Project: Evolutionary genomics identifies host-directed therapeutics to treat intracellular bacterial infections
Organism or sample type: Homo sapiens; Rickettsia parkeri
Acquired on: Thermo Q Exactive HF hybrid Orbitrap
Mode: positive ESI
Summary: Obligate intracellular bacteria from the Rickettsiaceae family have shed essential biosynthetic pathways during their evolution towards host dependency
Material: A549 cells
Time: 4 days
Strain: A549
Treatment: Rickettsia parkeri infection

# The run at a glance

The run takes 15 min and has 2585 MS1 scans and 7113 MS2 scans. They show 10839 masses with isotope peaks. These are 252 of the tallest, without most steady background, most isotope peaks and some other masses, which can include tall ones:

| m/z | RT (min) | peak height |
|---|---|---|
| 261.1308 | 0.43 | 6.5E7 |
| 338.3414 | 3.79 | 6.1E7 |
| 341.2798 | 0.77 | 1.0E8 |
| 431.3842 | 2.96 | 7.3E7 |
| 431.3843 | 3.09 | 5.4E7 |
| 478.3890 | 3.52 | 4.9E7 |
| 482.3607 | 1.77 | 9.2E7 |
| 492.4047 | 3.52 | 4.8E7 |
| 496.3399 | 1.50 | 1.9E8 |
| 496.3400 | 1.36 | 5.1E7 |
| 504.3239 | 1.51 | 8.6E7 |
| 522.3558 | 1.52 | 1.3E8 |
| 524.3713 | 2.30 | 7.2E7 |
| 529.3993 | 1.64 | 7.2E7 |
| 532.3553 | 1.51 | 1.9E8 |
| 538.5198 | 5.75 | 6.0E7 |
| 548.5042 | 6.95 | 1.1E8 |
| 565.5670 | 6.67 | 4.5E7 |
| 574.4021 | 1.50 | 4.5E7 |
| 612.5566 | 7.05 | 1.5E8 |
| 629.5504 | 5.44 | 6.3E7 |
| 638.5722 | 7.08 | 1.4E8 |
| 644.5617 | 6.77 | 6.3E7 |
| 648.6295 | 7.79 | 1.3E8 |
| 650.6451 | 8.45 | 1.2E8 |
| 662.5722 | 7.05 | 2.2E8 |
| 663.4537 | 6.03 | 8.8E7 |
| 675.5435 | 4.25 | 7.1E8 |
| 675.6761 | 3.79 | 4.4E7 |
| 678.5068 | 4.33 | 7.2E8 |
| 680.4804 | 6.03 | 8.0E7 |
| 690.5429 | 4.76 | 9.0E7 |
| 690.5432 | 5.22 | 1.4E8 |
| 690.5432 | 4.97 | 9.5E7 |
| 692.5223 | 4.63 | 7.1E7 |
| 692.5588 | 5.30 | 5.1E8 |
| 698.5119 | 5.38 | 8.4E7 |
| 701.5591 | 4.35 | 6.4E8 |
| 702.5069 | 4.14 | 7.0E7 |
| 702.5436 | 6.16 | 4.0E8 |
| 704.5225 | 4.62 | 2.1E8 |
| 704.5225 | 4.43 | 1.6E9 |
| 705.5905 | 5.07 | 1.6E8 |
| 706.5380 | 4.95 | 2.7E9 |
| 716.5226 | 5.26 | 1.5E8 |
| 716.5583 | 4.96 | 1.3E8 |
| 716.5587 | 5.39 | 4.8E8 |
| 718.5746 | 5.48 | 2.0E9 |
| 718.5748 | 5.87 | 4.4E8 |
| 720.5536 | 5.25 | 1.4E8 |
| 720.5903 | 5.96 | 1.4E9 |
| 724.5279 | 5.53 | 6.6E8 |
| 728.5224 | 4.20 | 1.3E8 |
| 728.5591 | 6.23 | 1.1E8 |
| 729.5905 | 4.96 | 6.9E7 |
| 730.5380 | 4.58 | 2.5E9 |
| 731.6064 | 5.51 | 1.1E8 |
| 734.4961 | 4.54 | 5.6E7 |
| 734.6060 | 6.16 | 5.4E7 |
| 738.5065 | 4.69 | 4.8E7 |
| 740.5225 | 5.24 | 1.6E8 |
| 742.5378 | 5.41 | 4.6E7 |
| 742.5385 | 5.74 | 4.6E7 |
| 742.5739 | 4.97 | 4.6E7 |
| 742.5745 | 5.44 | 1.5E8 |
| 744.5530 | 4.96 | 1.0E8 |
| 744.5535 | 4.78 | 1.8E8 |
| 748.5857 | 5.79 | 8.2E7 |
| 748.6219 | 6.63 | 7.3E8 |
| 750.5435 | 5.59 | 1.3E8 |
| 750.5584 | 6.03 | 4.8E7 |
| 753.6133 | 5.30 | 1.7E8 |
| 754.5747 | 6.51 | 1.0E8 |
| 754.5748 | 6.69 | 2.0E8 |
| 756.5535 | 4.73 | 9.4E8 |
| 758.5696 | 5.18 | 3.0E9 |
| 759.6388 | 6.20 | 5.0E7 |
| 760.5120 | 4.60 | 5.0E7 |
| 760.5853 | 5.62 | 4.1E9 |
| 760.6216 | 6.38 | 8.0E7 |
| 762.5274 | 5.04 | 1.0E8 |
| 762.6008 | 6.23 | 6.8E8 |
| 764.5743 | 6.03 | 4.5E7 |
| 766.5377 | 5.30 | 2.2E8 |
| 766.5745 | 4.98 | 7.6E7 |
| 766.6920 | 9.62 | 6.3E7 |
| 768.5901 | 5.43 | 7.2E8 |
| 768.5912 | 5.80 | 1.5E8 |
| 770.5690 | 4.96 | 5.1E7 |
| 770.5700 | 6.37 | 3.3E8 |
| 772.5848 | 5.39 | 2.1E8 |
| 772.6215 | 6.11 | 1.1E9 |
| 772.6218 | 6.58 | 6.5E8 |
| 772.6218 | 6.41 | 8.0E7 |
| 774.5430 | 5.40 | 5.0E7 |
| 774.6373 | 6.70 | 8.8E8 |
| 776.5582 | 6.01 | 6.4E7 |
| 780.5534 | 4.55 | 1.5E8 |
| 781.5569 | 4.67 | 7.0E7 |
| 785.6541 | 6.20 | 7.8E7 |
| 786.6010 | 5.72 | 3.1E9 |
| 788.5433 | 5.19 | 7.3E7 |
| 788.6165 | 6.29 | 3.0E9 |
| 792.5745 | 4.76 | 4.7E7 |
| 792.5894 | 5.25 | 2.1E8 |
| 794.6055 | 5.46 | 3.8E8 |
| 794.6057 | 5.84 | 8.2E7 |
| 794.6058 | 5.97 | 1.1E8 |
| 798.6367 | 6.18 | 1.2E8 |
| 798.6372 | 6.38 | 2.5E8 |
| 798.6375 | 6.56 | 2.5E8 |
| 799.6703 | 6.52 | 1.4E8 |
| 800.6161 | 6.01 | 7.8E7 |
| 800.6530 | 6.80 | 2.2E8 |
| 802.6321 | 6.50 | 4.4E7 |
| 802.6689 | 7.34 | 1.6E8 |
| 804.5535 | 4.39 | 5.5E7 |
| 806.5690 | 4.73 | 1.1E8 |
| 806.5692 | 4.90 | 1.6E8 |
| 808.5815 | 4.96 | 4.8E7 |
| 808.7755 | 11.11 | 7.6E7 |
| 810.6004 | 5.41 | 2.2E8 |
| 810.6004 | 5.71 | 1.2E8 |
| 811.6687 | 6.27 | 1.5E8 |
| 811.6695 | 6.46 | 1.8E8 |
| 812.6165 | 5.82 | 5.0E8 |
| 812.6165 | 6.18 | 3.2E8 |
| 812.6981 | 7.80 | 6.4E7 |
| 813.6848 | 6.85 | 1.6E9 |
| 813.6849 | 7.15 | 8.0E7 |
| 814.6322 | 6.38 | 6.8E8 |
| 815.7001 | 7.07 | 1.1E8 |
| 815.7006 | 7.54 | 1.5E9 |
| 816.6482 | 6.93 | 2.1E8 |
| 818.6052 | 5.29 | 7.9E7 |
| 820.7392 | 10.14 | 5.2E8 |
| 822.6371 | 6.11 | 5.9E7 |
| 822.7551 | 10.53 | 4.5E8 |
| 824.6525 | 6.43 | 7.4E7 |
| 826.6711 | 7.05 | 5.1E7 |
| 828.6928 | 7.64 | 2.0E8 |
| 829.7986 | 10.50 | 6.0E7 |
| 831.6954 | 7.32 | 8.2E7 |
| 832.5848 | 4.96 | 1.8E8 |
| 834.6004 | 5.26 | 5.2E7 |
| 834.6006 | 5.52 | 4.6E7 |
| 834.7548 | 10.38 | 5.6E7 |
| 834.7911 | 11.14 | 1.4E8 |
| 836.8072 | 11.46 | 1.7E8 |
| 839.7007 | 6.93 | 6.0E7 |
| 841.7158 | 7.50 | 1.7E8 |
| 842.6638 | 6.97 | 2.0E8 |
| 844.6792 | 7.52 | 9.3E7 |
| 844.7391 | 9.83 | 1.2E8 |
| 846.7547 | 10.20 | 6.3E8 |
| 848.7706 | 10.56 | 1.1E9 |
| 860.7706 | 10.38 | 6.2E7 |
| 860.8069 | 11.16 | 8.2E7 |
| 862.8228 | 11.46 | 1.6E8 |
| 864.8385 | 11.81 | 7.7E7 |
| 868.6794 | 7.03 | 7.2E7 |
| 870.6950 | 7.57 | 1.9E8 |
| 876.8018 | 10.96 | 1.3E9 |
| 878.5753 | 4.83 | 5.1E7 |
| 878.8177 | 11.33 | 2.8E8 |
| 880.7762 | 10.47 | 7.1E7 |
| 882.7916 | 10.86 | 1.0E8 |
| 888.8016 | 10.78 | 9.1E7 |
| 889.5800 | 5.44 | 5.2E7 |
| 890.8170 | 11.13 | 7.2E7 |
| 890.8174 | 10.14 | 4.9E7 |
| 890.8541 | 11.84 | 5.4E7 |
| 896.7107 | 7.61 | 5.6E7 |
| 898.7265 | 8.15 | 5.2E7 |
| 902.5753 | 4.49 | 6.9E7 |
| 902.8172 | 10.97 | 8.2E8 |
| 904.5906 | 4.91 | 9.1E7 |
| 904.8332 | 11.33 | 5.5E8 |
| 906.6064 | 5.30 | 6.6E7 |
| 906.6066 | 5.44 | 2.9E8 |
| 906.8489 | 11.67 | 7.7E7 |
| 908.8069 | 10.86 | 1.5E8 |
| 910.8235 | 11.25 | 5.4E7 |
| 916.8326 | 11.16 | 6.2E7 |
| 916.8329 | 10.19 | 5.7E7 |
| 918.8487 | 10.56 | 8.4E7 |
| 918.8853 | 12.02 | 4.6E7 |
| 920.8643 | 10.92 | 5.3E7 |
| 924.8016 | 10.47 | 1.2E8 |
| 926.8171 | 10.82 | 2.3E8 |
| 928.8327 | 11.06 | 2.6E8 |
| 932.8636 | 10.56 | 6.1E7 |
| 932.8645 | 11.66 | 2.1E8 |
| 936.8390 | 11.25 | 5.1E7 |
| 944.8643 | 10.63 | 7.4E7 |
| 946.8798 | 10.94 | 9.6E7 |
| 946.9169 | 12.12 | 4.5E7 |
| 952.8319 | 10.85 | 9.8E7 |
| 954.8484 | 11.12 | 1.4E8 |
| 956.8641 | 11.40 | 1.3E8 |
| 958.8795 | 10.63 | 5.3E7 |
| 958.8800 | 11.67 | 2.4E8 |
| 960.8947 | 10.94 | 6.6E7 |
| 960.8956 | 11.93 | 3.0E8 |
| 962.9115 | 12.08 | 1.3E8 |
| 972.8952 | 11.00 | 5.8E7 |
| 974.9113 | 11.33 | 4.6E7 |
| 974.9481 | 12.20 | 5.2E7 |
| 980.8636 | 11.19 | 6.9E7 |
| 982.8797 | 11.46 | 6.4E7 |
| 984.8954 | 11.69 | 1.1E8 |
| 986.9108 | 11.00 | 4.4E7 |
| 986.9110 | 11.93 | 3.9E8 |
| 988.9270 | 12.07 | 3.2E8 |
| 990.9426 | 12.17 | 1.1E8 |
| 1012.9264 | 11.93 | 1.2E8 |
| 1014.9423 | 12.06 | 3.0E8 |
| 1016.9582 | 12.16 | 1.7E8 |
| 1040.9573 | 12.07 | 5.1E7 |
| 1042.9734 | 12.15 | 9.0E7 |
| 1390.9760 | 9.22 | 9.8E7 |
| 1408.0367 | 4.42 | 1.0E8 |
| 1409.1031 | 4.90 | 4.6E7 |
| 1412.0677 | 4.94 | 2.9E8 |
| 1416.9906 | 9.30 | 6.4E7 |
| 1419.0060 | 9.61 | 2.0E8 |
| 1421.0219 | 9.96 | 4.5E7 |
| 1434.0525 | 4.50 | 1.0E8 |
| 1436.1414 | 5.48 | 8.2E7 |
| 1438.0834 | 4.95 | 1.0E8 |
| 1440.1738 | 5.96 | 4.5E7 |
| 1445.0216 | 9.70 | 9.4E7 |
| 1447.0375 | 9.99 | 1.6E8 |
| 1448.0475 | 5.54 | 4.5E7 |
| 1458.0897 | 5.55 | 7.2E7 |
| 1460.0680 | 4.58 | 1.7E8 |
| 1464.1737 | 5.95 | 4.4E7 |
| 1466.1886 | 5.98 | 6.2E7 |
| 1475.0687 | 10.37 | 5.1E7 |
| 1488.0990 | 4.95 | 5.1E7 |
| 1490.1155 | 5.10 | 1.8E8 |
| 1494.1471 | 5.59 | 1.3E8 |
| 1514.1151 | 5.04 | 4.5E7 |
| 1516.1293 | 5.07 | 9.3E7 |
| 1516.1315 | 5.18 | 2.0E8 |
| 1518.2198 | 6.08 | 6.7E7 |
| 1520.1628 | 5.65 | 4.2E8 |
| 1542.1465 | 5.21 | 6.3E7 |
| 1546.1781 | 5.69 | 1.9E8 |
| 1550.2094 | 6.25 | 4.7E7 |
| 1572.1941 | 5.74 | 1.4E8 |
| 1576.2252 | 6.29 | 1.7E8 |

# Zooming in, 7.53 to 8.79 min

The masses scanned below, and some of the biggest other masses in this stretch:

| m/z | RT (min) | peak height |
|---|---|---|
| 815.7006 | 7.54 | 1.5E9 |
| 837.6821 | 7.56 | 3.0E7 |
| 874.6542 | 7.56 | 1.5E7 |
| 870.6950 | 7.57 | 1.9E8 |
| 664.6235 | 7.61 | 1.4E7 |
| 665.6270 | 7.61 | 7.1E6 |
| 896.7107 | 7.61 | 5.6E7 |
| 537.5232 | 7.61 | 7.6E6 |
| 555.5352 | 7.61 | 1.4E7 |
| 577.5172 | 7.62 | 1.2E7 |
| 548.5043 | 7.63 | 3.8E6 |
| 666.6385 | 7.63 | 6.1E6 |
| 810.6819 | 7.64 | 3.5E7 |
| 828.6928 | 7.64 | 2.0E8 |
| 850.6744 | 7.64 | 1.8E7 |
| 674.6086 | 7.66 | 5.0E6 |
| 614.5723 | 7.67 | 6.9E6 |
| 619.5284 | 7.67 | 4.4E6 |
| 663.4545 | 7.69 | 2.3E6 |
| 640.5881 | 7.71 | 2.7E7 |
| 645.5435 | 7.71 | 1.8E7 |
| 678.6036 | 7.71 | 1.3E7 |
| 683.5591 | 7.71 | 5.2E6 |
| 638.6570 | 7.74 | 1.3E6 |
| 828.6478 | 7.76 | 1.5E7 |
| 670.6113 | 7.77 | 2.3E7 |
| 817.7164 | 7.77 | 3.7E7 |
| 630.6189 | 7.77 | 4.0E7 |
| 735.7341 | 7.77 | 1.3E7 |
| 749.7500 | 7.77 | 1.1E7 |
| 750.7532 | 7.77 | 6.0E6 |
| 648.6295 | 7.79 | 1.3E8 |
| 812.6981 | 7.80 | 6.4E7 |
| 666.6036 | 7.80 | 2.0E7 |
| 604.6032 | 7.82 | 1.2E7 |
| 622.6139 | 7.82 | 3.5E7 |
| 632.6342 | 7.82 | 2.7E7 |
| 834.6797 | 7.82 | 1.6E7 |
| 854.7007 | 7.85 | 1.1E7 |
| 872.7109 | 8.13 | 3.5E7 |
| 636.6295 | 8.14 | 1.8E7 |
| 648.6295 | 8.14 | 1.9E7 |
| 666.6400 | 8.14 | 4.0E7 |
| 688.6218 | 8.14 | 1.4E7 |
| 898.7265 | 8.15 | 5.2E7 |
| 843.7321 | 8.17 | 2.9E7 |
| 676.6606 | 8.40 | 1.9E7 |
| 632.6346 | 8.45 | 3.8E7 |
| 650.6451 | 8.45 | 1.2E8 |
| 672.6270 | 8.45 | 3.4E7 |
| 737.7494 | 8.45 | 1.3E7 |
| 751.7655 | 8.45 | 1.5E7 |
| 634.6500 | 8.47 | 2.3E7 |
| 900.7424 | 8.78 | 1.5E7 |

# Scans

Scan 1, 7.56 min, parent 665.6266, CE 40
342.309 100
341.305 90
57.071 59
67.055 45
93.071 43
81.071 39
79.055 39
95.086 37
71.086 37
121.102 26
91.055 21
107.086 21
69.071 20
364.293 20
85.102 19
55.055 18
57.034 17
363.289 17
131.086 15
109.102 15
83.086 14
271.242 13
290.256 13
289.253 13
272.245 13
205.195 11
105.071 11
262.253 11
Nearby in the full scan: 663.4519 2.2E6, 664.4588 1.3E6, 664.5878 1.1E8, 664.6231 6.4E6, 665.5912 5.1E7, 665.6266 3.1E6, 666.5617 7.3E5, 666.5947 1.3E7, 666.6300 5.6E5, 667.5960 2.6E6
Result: The ion is C42H82NO4+. The selected precursor is its M+1 isotope peak. The spectrum may be mixed.

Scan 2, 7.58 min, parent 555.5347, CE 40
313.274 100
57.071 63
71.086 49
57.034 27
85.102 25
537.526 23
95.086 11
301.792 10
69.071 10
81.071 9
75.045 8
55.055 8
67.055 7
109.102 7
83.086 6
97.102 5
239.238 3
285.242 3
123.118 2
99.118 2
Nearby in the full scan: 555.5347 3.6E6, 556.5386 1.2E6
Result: The ion is C35H71O4+. Likely class: Glycerolipids.
Peak formulas, by exact mass: 55.055 = C4H7+ | 57.034 = C3H5O+ | 57.071 = C4H9+ | 67.055 = C5H7+ | 69.071 = C5H9+ | 71.086 = C5H11+ | 75.045 = C3H7O2+ | 81.071 = C6H9+ | 83.086 = C6H11+ | 85.102 = C6H13+ | 95.086 = C7H11+ | 97.102 = C7H13+ | 109.102 = C8H13+

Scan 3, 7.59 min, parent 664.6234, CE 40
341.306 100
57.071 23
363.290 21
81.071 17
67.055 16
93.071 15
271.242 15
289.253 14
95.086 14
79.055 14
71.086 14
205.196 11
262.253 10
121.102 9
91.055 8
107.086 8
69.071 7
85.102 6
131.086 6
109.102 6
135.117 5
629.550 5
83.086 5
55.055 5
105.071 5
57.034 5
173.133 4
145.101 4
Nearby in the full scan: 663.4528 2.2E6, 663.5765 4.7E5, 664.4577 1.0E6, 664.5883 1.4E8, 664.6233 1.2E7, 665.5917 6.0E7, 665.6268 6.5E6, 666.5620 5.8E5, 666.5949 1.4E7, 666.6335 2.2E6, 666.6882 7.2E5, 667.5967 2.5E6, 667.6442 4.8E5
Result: The ion is C42H82NO4+. This scan alone may not settle the call. The spectrum may be mixed.

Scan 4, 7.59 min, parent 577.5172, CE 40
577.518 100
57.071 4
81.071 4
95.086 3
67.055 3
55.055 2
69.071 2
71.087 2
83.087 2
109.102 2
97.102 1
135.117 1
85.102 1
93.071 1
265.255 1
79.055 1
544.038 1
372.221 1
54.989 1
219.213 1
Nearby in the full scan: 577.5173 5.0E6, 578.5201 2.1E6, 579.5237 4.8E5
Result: Ion formula probably C35H70NaO4+.
Peak formulas, by exact mass: 55.055 = C4H7+ | 57.071 = C4H9+ | 67.055 = C5H7+ | 69.071 = C5H9+ | 71.087 = C5H11+ | 79.055 = C6H7+ | 81.071 = C6H9+ | 83.087 = C6H11+ | 85.102 = C6H13+ | 93.071 = C7H9+ | 95.086 = C7H11+ | 97.102 = C7H13+ | 109.102 = C8H13+ | 135.117 = C10H15+ | 577.518 = precursor

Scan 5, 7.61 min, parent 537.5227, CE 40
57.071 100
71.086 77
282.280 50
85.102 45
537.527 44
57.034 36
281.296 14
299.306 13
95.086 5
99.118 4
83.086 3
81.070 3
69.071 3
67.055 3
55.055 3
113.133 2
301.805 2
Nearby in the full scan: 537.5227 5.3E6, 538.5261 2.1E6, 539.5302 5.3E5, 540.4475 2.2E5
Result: Ion formula probably C35H69O3+.
Peak formulas, by exact mass: 57.034 = C3H5O+ | 57.071 = C4H9+ | 71.086 = C5H11+ | 85.102 = C6H13+ | 95.086 = C7H11+ | 537.527 = precursor

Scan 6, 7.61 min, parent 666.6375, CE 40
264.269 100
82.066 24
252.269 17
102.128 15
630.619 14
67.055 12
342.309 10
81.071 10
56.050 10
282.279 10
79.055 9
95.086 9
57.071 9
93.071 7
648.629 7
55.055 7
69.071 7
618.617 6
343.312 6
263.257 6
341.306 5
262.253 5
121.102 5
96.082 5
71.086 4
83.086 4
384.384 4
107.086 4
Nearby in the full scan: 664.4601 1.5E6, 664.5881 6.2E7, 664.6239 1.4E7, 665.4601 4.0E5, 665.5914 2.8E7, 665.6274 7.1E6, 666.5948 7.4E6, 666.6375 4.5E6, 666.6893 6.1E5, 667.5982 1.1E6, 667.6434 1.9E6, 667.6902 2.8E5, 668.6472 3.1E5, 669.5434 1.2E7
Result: The ion is C42H84NO4+. The spectrum may be mixed.

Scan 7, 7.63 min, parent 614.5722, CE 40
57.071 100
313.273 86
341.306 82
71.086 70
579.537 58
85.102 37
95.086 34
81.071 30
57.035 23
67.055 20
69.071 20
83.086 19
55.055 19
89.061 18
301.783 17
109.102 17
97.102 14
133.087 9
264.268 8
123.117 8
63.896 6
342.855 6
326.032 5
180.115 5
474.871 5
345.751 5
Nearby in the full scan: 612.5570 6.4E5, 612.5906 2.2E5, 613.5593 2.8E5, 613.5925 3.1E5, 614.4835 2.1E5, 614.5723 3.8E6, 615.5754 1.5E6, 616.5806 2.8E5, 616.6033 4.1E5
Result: Ion formula probably C37H76NO5+.
Peak formulas, by exact mass: 55.055 = C4H7+ | 57.035 = C3H5O+ | 57.071 = C4H9+ | 67.055 = C5H7+ | 69.071 = C5H9+ | 71.086 = C5H11+ | 81.071 = C6H9+ | 83.086 = C6H11+ | 85.102 = C6H13+ | 95.086 = C7H11+ | 97.102 = C7H13+ | 109.102 = C8H13+ | 123.117 = C9H15+ | 579.537 = C37H71O4+

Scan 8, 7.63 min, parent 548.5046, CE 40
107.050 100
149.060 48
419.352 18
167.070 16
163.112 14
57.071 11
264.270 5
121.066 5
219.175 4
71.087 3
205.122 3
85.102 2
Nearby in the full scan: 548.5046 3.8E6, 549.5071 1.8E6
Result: Likely Irganox 1076, CCCCCCCCCCCCCCCCCCOC(=O)CCc1cc(C(C)(C)C)c(O)c(C(C)(C)C)c1 or a close isomer (C35H62O3, [M+NH4]+). Likely class: Fatty Acyls.
Peak formulas, by exact mass: 57.071 = C4H9+ | 107.050 = C7H7O+ | 121.066 = C8H9O+ | 149.060 = C9H9O2+ | 163.112 = C11H15O+ | 264.270 = C18H34N+

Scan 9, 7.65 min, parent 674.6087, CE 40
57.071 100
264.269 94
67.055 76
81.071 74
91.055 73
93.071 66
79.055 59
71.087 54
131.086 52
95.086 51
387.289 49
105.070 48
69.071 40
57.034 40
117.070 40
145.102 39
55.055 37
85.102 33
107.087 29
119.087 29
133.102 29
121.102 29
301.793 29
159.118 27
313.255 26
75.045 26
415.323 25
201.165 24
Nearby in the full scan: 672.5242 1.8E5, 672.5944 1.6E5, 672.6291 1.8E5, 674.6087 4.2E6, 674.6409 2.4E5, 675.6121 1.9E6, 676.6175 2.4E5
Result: Low-mass fragments fit 159.118 C12H15+, 145.102 C11H13+, 133.102 C10H13+, 131.086 C10H11+, 121.102 C9H13+, 119.087 C9H11+, 117.070 C9H9+, 107.087 C8H11+, 105.070 C8H9+, 95.086 C7H11+, 93.071 C7H9+, 91.055 C7H7+, 85.102 C6H13+, 81.071 C6H9+, 79.055 C6H7+, 71.087 C5H11+, 69.071 C5H9+, 67.055 C5H7+. No confident formula. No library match.

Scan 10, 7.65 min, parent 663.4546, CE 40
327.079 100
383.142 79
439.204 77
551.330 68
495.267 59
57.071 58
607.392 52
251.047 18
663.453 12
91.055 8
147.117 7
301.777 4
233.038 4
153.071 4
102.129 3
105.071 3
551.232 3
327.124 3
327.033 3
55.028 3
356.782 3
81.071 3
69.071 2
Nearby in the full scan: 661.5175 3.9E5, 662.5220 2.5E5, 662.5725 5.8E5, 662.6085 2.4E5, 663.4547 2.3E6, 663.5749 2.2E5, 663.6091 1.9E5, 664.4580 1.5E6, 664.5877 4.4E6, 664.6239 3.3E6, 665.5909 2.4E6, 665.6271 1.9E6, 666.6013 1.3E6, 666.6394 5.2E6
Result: Low-mass fragments fit 147.117 C11H15+, 91.055 C7H7+, 57.071 C4H9+. No confident formula. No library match.

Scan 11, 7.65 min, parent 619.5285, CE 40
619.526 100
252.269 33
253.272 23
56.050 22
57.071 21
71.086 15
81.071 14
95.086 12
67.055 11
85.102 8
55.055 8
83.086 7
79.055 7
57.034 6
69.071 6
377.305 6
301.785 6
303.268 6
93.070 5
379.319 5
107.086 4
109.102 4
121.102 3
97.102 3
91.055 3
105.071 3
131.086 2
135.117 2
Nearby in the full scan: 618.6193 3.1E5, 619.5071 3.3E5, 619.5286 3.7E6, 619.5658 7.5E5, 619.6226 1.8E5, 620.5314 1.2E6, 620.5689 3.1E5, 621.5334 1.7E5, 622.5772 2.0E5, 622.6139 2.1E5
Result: Low-mass fragments fit 131.086 C10H11+, 121.102 C9H13+, 109.102 C8H13+, 107.086 C8H11+, 105.071 C8H9+, 97.102 C7H13+, 95.086 C7H11+, 93.070 C7H9+, 91.055 C7H7+, 85.102 C6H13+, 83.086 C6H11+, 81.071 C6H9+, 79.055 C6H7+, 71.086 C5H11+, 69.071 C5H9+, 67.055 C5H7+, 57.071 C4H9+, 57.034 C3H5O+, 56.050 C3H6N+, 55.055 C4H7+. No confident formula. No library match.

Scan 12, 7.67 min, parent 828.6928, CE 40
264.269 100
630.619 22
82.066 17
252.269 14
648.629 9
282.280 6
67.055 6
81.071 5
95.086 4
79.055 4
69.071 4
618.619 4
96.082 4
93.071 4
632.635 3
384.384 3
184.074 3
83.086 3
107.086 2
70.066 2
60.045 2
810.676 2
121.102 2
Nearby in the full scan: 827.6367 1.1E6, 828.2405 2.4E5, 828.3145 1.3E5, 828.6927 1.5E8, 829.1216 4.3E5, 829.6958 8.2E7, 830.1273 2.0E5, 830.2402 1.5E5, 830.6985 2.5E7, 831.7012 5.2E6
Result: The ion is C48H94NO9+.

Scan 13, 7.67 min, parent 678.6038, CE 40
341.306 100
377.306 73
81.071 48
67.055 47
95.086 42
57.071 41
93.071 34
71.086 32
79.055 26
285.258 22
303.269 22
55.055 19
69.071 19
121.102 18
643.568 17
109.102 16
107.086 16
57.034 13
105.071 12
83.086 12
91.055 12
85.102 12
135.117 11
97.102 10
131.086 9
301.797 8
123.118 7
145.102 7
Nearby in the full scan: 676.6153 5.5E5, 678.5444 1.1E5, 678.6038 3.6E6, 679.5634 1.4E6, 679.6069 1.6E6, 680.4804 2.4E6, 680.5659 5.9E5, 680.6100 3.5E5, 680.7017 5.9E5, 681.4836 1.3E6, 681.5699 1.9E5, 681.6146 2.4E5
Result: diacylglycerol; DG 18:0_21:3; C42H76O5; [M+NH4]+.
Peak formulas, by exact mass: 55.055 = C4H7+ | 57.034 = C3H5O+ | 57.071 = C4H9+ | 67.055 = C5H7+ | 69.071 = C5H9+ | 71.086 = C5H11+ | 79.055 = C6H7+ | 81.071 = C6H9+ | 83.086 = C6H11+ | 85.102 = C6H13+ | 91.055 = C7H7+ | 93.071 = C7H9+ | 95.086 = C7H11+ | 97.102 = C7H13+ | 105.071 = C8H9+ | 107.086 = C8H11+ | 109.102 = C8H13+ | 121.102 = C9H13+ | 123.118 = C9H15+ | 131.086 = C10H11+ | 135.117 = C10H15+ | 145.102 = C11H13+ | 643.568 = C42H75O4+

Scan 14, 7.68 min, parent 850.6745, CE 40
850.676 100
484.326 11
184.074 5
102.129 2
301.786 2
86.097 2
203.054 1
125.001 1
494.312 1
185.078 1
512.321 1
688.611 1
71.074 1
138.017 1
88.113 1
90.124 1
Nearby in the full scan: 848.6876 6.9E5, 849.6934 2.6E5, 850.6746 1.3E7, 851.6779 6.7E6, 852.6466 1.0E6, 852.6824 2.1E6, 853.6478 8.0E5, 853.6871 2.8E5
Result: Elutes with scan 12, and together they fit one molecule, C48H93NO9, as [M+H]+ there and [M+Na]+ here. Without that clue: Low-mass fragments fit 102.129 C6H16N+, 88.113 C5H14N+, 86.097 C5H12N+. No confident formula. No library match.

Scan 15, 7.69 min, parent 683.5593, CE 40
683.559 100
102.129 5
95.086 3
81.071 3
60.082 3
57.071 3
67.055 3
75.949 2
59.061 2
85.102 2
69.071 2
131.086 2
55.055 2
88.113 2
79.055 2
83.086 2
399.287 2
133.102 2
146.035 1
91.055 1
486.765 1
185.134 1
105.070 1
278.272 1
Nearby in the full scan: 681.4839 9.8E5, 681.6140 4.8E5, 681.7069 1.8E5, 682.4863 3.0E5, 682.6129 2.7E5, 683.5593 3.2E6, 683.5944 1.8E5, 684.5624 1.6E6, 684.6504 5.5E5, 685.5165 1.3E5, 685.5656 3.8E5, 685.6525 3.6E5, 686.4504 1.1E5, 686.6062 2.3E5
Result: Elutes with scan 13, and together they fit one molecule, C42H76O5, as [M+NH4]+ there and [M+Na]+ here. The ion is then C42H76NaO5+.
Peak formulas, by exact mass: 55.055 = C4H7+ | 57.071 = C4H9+ | 67.055 = C5H7+ | 69.071 = C5H9+ | 79.055 = C6H7+ | 81.071 = C6H9+ | 83.086 = C6H11+ | 85.102 = C6H13+ | 91.055 = C7H7+ | 95.086 = C7H11+ | 105.070 = C8H9+ | 131.086 = C10H11+ | 133.102 = C10H13+ | 146.035 = C7H7NaO2+• | 185.134 = C14H17+ | 683.559 = precursor

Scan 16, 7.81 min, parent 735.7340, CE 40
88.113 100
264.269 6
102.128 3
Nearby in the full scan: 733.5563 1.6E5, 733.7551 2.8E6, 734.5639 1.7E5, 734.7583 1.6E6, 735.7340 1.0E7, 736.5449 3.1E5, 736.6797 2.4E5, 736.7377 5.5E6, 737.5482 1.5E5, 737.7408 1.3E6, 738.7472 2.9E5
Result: Low-mass fragments fit 88.113 C5H14N+. Tentative formulas, best first: C47H95N2O3+, score 0.33. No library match.

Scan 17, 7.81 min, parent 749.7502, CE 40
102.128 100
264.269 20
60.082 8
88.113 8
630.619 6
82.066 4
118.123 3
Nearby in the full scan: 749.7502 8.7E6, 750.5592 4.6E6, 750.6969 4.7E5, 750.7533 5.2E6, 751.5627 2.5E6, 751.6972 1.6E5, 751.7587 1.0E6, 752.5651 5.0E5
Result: Tentative formulas, best first: C48H97N2O3+, score 0.61. Top candidate: [M+H]+ of C48H96N2O3. If C48H97N2O3+: assigned ions: 102.128 C6H16N+, 88.113 C5H14N+, 60.082 C3H10N+. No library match.

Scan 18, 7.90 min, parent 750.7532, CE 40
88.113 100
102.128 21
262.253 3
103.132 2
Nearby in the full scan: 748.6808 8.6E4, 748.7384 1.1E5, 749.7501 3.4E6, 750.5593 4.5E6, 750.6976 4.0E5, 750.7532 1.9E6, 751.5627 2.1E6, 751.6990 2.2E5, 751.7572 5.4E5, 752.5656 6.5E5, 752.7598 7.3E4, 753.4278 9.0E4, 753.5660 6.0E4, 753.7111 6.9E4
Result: Low-mass fragments fit 102.128 C6H16N+, 88.113 C5H14N+. Tentative formulas, best first: C49H100NOS+, score 0.13. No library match. The spectrum may be mixed.

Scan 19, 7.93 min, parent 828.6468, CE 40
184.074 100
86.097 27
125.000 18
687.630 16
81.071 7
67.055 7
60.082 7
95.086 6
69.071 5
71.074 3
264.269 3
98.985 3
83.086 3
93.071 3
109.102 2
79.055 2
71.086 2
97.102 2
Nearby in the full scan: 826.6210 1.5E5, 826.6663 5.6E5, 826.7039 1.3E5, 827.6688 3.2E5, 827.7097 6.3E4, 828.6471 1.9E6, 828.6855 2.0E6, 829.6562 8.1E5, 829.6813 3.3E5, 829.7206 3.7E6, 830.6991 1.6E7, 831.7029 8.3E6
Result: The ion is C47H91NO8P+. Likely class: Glycerophospholipids.
Peak formulas, by exact mass: 60.082 = C3H10N+ | 67.055 = C5H7+ | 69.071 = C5H9+ | 81.071 = C6H9+ | 86.097 = C5H12N+ | 95.086 = C7H11+ | 125.000 = C2H6O4P+ | 184.074 = C5H15NO4P+

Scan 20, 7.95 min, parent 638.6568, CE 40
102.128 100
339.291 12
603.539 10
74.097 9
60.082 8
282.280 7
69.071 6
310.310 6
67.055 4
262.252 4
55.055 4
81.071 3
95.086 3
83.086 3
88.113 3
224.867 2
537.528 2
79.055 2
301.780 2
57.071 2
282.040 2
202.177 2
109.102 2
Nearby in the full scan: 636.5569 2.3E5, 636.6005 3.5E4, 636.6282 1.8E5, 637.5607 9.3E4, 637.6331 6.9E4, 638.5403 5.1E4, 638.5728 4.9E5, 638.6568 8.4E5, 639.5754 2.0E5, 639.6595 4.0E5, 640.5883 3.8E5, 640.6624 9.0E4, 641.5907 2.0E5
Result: Low-mass fragments fit 102.128 C6H16N+, 74.097 C4H12N+, 69.071 C5H9+, 60.082 C3H10N+. Tentative formulas, best first: C40H84N3O2+, score 0.19. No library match.

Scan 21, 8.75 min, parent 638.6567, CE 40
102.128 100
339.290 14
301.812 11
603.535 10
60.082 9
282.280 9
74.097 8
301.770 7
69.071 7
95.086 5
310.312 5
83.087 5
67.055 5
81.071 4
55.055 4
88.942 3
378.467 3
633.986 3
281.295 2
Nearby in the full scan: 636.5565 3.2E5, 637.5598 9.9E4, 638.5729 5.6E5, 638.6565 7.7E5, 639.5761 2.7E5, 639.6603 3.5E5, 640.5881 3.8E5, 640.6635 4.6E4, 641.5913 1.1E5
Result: Low-mass fragments fit 102.128 C6H16N+, 95.086 C7H11+, 74.097 C4H12N+, 69.071 C5H9+, 60.082 C3H10N+. Tentative formulas, best first: C40H84N3O2+, score 0.41. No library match.

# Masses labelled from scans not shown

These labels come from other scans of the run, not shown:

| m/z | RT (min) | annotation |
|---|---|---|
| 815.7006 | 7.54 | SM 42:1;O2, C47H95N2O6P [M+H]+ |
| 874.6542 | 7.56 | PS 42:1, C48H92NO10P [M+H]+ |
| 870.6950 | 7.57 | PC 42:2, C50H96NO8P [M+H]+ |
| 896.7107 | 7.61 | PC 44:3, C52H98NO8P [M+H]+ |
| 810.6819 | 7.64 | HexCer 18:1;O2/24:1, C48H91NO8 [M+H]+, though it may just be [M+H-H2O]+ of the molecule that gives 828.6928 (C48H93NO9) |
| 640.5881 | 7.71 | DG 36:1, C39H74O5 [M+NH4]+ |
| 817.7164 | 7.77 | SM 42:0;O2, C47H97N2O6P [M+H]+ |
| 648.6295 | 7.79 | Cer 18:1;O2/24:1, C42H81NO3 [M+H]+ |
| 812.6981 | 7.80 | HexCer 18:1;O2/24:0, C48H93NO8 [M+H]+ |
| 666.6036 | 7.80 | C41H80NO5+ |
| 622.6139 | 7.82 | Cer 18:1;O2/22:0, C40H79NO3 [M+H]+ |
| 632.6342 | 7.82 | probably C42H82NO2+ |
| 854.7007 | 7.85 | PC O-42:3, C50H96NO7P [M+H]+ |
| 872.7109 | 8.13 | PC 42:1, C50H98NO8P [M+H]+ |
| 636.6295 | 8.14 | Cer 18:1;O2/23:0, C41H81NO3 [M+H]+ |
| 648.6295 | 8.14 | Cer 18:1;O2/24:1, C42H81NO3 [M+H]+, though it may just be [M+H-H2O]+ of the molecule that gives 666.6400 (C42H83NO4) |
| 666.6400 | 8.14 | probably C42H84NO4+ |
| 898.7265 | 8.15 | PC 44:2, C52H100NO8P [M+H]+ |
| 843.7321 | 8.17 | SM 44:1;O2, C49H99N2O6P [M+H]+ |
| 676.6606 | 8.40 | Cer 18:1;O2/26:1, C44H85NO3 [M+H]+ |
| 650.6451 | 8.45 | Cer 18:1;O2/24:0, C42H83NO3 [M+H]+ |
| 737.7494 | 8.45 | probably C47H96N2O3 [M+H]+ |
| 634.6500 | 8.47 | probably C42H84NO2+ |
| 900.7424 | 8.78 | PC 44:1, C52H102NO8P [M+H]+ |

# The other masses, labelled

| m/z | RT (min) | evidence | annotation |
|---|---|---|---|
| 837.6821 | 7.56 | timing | probably [M+Na]+ of the molecule that gives 815.7006 (SM 42:1;O2) |
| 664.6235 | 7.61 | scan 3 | probably C42H82NO4+ (the spectrum may be mixed) |
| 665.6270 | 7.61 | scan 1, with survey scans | probably an isotope peak of 664.6235 |
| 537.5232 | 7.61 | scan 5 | tentatively C35H69O3+ |
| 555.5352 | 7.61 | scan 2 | C35H71O4+ |
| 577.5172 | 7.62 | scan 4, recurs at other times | tentatively C35H70NaO4+ (perhaps background, or a peak's tail) |
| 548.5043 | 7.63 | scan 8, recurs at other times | likely Irganox 1076 or an isomer, C35H62O3 [M+NH4]+, usually a lab contaminant (perhaps background, or a peak's tail) |
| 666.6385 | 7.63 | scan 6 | probably C42H84NO4+ (the spectrum may be mixed) |
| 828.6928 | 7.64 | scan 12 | probably C48H94NO9+, which with 850.6744 fits [M+H]+ of C48H93NO9 |
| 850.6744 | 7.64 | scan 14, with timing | probably [M+Na]+ of the molecule that gives 828.6928 (C48H93NO9) |
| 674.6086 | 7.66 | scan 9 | unknown |
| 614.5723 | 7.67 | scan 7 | tentatively C37H76NO5+ |
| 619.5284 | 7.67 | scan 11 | unknown |
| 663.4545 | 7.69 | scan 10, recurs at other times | unknown (perhaps background, or a peak's tail) |
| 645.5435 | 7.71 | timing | probably [M+Na]+ of the molecule that gives 640.5881 (DG 36:1) |
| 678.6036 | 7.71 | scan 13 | DG 18:0_21:3, C42H76O5 [M+NH4]+ |
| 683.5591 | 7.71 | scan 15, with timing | probably [M+Na]+ of the molecule that gives 678.6036 (DG 18:0_21:3) |
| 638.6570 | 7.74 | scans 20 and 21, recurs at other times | unknown (perhaps background, or a peak's tail) |
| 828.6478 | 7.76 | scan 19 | C47H91NO8P+ |
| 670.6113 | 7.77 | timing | probably [M+Na]+ of the molecule that gives 648.6295 (Cer 18:1;O2/24:1) |
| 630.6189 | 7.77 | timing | probably [M+H-H2O]+ of the molecule that gives 648.6295 (Cer 18:1;O2/24:1) |
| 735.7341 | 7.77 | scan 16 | unknown |
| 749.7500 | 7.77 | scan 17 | unknown |
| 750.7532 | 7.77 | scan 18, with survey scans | probably an isotope peak of 749.7500 |
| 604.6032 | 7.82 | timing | probably [M+H-H2O]+ of the molecule that gives 622.6139 (Cer 18:1;O2/22:0) |
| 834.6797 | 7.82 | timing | probably [M+Na]+ of the molecule that gives 812.6981 (HexCer 18:1;O2/24:0) |
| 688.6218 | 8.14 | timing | probably [M+Na]+ of the molecule that gives 666.6400 (C42H83NO4) |
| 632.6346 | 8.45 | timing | probably [M+H-H2O]+ of the molecule that gives 650.6451 (Cer 18:1;O2/24:0) |
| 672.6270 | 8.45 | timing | probably [M+Na]+ of the molecule that gives 650.6451 (Cer 18:1;O2/24:0) |
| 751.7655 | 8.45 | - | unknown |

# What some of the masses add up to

- At 7.54 min, 2 masses probably come from one molecule, SM 42:1;O2 (C47H95N2O6P): 815.7006 [M+H]+ and 837.6821 [M+Na]+.
- At 7.64 min, 2 masses probably come from one molecule, C48H93NO9: 828.6928 [M+H]+ and 850.6744 [M+Na]+.
- At 7.71 min, 2 masses probably come from one molecule, DG 18:0_21:3 (C42H76O5): 678.6036 [M+NH4]+ and 683.5591 [M+Na]+.
- At 7.71 min, 2 masses probably come from one molecule, DG 36:1 (C39H74O5): 640.5881 [M+NH4]+ and 645.5435 [M+Na]+.
- At 7.79 min, 3 masses probably come from one molecule, Cer 18:1;O2/24:1 (C42H81NO3): 648.6295 [M+H]+, 670.6113 [M+Na]+ and 630.6189 [M+H-H2O]+.
- At 7.80 min, 2 masses probably come from one molecule, HexCer 18:1;O2/24:0 (C48H93NO8): 812.6981 [M+H]+ and 834.6797 [M+Na]+.
- At 7.82 min, 2 masses probably come from one molecule, Cer 18:1;O2/22:0 (C40H79NO3): 622.6139 [M+H]+ and 604.6032 [M+H-H2O]+.
- At 8.14 min, 2 masses probably come from one molecule, C42H83NO4: 666.6400 [M+H]+ and 688.6218 [M+Na]+.
- At 8.45 min, 3 masses probably come from one molecule, Cer 18:1;O2/24:0 (C42H83NO3): 650.6451 [M+H]+, 672.6270 [M+Na]+ and 632.6346 [M+H-H2O]+.